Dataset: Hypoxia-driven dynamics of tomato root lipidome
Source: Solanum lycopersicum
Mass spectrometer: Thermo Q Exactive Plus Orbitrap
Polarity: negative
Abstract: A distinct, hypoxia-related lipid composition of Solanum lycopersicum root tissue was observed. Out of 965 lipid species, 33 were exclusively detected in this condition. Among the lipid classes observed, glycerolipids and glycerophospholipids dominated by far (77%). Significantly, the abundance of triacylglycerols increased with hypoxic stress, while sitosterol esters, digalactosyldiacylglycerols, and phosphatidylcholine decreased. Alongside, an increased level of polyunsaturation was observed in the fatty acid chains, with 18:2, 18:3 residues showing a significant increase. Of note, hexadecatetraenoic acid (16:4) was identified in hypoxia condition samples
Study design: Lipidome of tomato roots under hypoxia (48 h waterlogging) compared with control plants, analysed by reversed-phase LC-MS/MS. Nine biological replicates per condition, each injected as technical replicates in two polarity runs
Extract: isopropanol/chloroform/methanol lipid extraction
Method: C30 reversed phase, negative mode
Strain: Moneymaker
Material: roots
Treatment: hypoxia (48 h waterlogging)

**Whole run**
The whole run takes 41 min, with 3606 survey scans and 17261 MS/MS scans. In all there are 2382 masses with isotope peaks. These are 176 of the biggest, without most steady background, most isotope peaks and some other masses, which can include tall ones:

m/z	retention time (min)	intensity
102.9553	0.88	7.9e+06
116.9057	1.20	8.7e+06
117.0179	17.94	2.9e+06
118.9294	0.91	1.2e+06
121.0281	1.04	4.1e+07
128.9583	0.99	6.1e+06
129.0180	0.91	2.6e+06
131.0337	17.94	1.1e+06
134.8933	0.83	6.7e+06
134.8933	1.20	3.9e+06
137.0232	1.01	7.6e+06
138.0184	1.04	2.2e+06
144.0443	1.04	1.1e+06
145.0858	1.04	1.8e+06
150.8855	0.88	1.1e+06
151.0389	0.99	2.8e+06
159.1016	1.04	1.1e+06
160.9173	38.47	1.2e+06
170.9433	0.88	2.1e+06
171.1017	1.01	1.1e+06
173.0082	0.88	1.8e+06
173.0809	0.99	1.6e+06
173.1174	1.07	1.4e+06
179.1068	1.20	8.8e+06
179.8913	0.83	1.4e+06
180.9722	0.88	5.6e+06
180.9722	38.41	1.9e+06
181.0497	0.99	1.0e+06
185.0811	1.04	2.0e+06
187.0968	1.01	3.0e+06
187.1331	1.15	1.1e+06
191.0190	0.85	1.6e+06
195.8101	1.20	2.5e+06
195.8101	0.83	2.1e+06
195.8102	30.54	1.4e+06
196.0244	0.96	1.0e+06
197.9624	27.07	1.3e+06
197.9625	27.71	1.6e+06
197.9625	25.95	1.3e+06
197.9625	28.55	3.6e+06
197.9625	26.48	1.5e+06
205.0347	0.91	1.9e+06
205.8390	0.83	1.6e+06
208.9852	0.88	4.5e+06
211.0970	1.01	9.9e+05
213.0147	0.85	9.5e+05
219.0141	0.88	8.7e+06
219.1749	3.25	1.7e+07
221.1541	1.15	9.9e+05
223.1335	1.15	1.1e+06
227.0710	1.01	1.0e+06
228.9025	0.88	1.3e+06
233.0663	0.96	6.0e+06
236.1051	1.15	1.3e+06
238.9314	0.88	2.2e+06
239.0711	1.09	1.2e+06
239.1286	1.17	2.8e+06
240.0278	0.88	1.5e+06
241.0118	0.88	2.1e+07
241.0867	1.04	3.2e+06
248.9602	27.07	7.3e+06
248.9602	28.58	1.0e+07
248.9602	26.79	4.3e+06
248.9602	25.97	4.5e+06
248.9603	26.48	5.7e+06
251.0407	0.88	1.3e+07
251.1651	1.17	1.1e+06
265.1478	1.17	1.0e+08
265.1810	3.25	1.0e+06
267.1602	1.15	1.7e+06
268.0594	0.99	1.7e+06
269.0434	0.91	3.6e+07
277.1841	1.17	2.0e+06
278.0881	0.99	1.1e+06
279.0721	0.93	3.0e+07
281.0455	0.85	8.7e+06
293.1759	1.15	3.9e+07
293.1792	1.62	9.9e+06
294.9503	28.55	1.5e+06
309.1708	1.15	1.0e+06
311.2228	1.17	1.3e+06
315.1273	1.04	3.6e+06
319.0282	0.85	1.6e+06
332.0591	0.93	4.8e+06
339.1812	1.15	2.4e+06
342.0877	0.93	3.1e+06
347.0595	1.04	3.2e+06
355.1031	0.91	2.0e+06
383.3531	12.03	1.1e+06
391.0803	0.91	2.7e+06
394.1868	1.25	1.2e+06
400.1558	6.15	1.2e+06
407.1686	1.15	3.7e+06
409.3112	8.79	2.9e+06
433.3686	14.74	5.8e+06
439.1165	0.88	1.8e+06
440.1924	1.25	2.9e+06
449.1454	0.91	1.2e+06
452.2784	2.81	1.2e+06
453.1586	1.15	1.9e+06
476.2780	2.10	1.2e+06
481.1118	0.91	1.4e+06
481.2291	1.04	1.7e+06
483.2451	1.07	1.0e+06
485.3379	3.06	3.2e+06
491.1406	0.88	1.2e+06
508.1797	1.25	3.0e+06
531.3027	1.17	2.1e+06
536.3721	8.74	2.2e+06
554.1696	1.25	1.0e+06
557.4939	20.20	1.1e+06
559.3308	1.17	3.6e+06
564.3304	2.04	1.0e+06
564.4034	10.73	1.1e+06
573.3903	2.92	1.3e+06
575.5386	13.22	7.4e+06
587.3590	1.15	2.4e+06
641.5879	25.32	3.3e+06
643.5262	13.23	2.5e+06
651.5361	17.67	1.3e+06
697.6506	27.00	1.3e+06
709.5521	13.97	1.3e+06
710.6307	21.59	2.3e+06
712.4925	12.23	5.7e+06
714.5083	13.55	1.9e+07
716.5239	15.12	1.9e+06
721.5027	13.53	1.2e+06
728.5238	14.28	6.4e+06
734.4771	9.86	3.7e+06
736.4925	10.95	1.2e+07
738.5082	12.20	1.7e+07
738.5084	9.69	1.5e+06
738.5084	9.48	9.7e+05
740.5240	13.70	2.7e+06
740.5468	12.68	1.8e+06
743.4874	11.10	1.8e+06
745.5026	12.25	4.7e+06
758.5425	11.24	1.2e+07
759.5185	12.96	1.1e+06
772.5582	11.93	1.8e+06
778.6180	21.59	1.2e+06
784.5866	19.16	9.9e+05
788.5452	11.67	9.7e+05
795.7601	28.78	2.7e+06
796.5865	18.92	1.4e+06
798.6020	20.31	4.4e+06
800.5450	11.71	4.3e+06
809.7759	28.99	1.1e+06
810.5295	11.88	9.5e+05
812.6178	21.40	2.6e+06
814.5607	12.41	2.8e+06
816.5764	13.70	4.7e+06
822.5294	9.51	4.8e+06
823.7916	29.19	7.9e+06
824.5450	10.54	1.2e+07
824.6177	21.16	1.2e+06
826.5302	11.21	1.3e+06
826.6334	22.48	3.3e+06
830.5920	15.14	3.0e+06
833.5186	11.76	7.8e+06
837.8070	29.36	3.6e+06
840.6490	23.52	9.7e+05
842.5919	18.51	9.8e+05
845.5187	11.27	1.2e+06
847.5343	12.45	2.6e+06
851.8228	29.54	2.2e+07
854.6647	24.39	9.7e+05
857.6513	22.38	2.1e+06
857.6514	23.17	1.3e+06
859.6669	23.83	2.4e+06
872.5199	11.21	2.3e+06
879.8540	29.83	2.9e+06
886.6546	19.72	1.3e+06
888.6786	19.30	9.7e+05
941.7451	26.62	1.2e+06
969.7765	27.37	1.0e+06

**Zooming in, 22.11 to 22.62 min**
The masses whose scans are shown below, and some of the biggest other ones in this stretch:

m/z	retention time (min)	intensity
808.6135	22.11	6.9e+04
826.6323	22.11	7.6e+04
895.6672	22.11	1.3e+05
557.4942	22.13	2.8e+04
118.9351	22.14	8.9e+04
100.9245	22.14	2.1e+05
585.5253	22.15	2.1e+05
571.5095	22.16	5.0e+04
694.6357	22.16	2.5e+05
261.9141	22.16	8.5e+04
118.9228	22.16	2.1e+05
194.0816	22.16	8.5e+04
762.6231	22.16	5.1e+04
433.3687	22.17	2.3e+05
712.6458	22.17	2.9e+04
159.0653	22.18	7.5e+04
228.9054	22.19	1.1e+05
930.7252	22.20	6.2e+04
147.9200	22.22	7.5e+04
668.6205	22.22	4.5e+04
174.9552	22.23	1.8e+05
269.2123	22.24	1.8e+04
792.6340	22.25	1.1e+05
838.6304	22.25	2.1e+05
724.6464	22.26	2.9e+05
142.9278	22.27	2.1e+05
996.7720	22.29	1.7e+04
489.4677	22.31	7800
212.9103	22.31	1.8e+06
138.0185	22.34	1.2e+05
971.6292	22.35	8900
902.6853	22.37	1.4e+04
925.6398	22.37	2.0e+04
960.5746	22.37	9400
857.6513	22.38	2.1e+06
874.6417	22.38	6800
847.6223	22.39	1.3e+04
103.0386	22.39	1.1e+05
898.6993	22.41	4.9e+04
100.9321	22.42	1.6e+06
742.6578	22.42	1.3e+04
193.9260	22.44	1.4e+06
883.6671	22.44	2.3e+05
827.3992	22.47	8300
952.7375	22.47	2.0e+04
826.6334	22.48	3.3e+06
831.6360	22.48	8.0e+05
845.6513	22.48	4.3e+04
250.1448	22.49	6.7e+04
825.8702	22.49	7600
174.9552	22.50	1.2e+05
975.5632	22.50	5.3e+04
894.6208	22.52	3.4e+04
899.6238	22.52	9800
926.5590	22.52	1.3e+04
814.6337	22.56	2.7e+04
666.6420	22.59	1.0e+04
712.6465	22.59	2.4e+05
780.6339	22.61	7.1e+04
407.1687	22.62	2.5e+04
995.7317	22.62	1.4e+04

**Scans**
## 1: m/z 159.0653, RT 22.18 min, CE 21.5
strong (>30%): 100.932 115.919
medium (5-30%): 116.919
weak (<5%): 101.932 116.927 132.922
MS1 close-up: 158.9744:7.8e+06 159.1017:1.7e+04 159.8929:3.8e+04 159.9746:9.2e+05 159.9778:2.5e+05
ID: Likely inorganic or metal-containing ion. The spectrum may be mixed.

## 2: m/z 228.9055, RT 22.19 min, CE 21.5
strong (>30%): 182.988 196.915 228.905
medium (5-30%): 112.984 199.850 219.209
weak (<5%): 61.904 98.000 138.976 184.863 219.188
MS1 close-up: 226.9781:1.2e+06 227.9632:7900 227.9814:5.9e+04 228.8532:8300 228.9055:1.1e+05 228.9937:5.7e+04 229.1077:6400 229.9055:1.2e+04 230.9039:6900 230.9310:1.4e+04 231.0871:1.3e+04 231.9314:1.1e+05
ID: Likely inorganic or metal-containing ion.

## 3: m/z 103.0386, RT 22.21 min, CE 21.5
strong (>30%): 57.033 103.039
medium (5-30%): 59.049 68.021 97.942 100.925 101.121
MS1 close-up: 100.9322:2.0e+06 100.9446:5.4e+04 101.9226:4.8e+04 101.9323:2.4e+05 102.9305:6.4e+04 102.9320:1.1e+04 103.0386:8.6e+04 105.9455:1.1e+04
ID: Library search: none. Formula: undetermined. Precursor loses CO2 to 59.049, CH2O2 to 57.033.

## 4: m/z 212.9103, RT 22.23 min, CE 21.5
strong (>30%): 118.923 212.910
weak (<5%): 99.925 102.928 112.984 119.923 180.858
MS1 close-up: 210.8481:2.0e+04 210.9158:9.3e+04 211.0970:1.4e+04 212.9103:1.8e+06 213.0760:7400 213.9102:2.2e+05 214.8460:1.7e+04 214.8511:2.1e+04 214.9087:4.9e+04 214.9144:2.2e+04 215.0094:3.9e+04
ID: Likely inorganic or metal-containing ion.

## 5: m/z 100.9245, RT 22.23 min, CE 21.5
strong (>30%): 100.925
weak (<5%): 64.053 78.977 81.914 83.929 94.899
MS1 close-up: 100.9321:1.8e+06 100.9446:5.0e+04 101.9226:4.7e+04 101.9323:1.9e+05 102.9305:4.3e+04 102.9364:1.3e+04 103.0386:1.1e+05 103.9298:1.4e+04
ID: Likely inorganic or metal-containing ion. The spectrum may be mixed.

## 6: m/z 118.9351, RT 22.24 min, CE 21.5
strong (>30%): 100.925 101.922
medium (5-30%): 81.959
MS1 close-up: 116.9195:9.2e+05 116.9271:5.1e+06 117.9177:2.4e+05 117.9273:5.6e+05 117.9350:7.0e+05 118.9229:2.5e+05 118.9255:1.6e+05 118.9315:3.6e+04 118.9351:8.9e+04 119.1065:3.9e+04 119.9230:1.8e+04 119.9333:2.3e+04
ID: Likely inorganic or metal-containing ion. This scan alone may not settle the call. The spectrum may be mixed.

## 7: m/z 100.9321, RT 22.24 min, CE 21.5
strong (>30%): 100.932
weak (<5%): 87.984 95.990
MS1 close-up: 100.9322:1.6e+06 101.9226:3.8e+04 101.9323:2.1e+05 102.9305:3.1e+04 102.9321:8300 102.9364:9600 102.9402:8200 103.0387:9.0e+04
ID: Likely inorganic or metal-containing ion. This scan alone may not settle the call.

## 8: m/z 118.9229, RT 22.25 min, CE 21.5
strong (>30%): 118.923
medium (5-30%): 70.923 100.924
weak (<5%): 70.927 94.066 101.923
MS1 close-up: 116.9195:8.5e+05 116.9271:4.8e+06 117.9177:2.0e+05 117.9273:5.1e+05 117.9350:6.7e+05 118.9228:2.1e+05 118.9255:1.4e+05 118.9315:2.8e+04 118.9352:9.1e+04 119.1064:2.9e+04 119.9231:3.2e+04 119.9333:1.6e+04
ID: Likely inorganic or metal-containing ion. The spectrum may be mixed.

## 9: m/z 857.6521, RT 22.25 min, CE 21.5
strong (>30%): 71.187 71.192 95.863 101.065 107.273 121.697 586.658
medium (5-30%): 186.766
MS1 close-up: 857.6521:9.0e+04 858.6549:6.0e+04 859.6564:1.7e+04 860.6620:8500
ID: Best ion formula, uncertain: C52H89O9-. This scan alone may not settle the call. Much of the strong signal is not assigned to this ion.

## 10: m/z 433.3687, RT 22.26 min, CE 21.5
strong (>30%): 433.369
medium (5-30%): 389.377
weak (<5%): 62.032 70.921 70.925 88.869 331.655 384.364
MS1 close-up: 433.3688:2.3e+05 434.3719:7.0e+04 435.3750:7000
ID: Ion C28H49O3-, likely [M-H]- of C28H50O3; structure open.

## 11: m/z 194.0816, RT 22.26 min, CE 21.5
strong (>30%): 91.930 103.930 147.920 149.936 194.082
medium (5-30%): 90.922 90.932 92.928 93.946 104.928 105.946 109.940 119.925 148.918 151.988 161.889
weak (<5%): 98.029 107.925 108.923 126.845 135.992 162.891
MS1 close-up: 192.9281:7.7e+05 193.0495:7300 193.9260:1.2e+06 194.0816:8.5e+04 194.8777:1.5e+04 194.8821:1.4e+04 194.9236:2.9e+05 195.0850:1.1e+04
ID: Likely inorganic or metal-containing ion. The spectrum may be mixed.

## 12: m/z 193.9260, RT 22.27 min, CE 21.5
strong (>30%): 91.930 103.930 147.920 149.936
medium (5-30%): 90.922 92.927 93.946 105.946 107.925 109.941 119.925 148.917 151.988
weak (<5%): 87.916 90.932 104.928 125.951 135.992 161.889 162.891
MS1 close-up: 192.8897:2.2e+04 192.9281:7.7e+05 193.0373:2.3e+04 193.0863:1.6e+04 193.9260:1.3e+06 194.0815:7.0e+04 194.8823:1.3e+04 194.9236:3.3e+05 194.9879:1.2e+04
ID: Likely inorganic or metal-containing ion.

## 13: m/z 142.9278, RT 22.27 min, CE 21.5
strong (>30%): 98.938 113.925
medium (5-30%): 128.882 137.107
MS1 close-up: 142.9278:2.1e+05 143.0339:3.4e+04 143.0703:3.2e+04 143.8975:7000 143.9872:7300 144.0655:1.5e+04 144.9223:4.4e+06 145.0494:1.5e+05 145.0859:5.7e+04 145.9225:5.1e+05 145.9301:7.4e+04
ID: Likely inorganic or metal-containing ion.

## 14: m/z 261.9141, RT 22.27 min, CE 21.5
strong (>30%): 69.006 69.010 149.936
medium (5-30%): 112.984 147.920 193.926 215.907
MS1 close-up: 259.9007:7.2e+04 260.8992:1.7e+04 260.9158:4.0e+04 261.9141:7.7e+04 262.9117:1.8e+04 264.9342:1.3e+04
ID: Likely inorganic or metal-containing ion. This scan alone may not settle the call.

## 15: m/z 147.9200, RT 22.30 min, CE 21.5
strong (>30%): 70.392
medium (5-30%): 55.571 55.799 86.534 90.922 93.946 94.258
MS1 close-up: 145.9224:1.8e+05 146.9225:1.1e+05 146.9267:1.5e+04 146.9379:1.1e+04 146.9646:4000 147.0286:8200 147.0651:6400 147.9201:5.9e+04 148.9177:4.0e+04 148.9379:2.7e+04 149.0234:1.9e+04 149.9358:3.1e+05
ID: Likely inorganic or metal-containing ion. This scan alone may not settle the call.

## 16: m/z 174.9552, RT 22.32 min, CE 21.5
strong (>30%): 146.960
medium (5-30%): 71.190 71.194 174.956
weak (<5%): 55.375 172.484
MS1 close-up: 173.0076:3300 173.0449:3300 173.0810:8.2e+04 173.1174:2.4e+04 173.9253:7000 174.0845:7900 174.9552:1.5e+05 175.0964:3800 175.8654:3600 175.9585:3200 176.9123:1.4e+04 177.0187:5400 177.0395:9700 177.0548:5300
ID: Likely inorganic or metal-containing ion. This scan alone may not settle the call.

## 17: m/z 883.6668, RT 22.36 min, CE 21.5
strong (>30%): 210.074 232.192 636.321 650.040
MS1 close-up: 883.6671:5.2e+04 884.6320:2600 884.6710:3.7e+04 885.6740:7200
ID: Best ion formula, uncertain: C54H91O9-. This scan alone may not settle the call. Much of the strong signal is not assigned to this ion.

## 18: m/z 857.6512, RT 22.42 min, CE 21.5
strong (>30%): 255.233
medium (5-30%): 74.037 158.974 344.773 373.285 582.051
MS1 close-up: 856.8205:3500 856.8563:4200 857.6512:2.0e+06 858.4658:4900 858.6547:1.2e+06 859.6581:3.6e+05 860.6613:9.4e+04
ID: Best ion formula, uncertain: C52H89O9-.
Ranked candidates for C51H88O7 [M+HCOO]-: 16:0-Glc-Stigmasterol, CCCCCCCCCCCCCCCC(=O)OCC1OC(OC2CCC3(C)C(=CCC4C3CCC3(C)C(C(C)C=CC(CC)C(C)C)CCC43)C2)C(O)C(O)C1O: 12%; not listed: 88%
Annotated peaks: 255.233 C16H31O2-

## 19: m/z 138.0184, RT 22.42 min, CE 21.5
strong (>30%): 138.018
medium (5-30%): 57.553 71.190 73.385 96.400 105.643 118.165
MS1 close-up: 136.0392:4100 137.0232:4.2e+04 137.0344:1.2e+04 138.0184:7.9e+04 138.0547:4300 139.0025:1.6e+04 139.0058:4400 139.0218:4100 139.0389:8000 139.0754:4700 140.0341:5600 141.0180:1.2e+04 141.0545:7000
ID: Likely inorganic or metal-containing ion. This scan alone may not settle the call.

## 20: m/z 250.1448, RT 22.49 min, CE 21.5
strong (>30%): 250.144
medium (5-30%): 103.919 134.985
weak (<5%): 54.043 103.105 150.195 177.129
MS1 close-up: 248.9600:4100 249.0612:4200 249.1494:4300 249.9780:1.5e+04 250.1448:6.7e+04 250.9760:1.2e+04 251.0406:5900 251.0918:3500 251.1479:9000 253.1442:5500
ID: Likely inorganic or metal-containing ion. This scan alone may not settle the call.

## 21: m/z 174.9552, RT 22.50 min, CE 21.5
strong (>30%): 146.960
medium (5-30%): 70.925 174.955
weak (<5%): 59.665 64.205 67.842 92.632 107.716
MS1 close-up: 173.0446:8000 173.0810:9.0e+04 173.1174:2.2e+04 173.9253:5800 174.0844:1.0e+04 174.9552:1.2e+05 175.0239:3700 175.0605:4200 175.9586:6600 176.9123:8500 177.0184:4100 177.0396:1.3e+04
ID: Best ion formula, uncertain: C4ClN2O4-.
Ranked candidates for C4HClN2O4 [M-H]-: 1-chloro-1,3-diazinane-2,4,5,6-tetrone, O=C1NC(=O)N(Cl)C(=O)C1=O: 18%; O=C1NC(=O)C(=O)N(Cl)C1=O (in silico): 9%; not listed: 73%
Annotated peaks: 146.960 C3ClN2O3- (CO lost); 174.955 C4ClN2O4- precursor

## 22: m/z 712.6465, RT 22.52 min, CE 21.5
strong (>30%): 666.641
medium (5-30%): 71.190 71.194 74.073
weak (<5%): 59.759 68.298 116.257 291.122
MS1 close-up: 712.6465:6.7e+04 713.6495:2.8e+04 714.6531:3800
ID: Ion formula C43H86NO6-; adduct and structure open. Class: Sphingolipids.
Annotated peaks: 666.641 C42H84NO4- (CH2O2 lost)

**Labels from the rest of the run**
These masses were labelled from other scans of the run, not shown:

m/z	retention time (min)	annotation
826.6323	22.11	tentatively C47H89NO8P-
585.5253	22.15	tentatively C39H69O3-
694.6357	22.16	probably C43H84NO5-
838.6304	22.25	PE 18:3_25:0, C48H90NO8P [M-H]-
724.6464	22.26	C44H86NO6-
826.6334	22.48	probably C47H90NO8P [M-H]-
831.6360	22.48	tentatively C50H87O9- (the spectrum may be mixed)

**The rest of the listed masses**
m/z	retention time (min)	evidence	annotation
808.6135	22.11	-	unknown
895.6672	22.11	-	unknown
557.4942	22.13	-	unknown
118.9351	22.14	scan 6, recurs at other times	probably an inorganic or metal-containing ion (perhaps background, or a peak's tail)
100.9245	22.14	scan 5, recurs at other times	probably an inorganic or metal-containing ion (perhaps background, or a peak's tail)
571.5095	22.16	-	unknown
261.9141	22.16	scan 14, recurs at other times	probably an inorganic or metal-containing ion (perhaps background, or a peak's tail)
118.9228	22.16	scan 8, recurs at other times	probably an inorganic or metal-containing ion (perhaps background, or a peak's tail)
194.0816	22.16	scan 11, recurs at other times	probably an inorganic or metal-containing ion (perhaps background, or a peak's tail)
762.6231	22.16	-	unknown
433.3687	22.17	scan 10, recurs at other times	probably C28H50O3 [M-H]- (perhaps background, or a peak's tail)
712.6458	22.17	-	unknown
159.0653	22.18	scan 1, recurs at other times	probably an inorganic or metal-containing ion (perhaps background, or a peak's tail)
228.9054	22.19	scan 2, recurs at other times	probably an inorganic or metal-containing ion (perhaps background, or a peak's tail)
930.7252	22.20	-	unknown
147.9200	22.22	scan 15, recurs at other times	probably an inorganic or metal-containing ion (perhaps background, or a peak's tail)
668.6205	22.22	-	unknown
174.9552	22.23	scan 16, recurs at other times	probably an inorganic or metal-containing ion (perhaps background, or a peak's tail)
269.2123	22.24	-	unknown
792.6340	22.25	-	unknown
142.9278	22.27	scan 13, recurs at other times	probably an inorganic or metal-containing ion (perhaps background, or a peak's tail)
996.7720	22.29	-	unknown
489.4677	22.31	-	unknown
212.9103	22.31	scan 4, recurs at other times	probably an inorganic or metal-containing ion (perhaps background, or a peak's tail)
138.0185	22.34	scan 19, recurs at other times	probably an inorganic or metal-containing ion (perhaps background, or a peak's tail)
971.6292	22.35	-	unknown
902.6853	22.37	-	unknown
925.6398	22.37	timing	probably [M+HCOO+HCOONa]- of the molecule that gives 857.6513 (tentatively C51H88O7)
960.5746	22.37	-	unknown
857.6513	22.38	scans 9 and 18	tentatively C52H89O9- (the spectrum may be mixed), which with 847.6223, 874.6417 and 925.6398 fits [M+HCOO]- of C51H88O7
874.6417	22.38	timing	probably [M+NO3]- of the molecule that gives 857.6513 (tentatively C51H88O7)
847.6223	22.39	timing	probably [M+Cl]- of the molecule that gives 857.6513 (tentatively C51H88O7)
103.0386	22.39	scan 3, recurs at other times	unknown (perhaps background, or a peak's tail)
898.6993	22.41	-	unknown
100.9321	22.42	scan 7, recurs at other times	probably an inorganic or metal-containing ion (perhaps background, or a peak's tail)
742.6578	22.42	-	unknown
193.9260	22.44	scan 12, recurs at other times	probably an inorganic or metal-containing ion (perhaps background, or a peak's tail)
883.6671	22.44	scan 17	tentatively C54H91O9- (the spectrum may be mixed)
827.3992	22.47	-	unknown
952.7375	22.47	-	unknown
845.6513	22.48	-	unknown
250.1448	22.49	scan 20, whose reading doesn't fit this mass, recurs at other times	unknown (perhaps background, or a peak's tail)
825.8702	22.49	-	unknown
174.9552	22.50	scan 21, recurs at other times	tentatively C4ClN2O4- (perhaps background, or a peak's tail)
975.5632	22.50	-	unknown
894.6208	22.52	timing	probably [M-H+HCOONa]- of the molecule that gives 826.6334 (C47H90NO8P)
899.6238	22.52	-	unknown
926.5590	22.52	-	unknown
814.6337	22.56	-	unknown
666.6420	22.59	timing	probably [M-H]- of the molecule that gives 712.6465 (C42H85NO4)
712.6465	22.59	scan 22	C43H86NO6-, which with 666.6420 and 780.6339 fits [M+HCOO]- of C42H85NO4
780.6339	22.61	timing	probably [M+HCOO+HCOONa]- of the molecule that gives 712.6465 (C42H85NO4)
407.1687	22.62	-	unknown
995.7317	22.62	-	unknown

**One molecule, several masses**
- At 22.38 min, 4 masses probably come from one molecule, C51H88O7: 857.6513 [M+HCOO]-, 847.6223 [M+Cl]-, 874.6417 [M+NO3]- and 925.6398 [M+HCOO+HCOONa]-.
- At 22.48 min, 2 masses probably come from one molecule, C47H90NO8P: 826.6334 [M-H]- and 894.6208 [M-H+HCOONa]-.
- At 22.59 min, 3 masses probably come from one molecule, C42H85NO4: 712.6465 [M+HCOO]-, 666.6420 [M-H]- and 780.6339 [M+HCOO+HCOONa]-.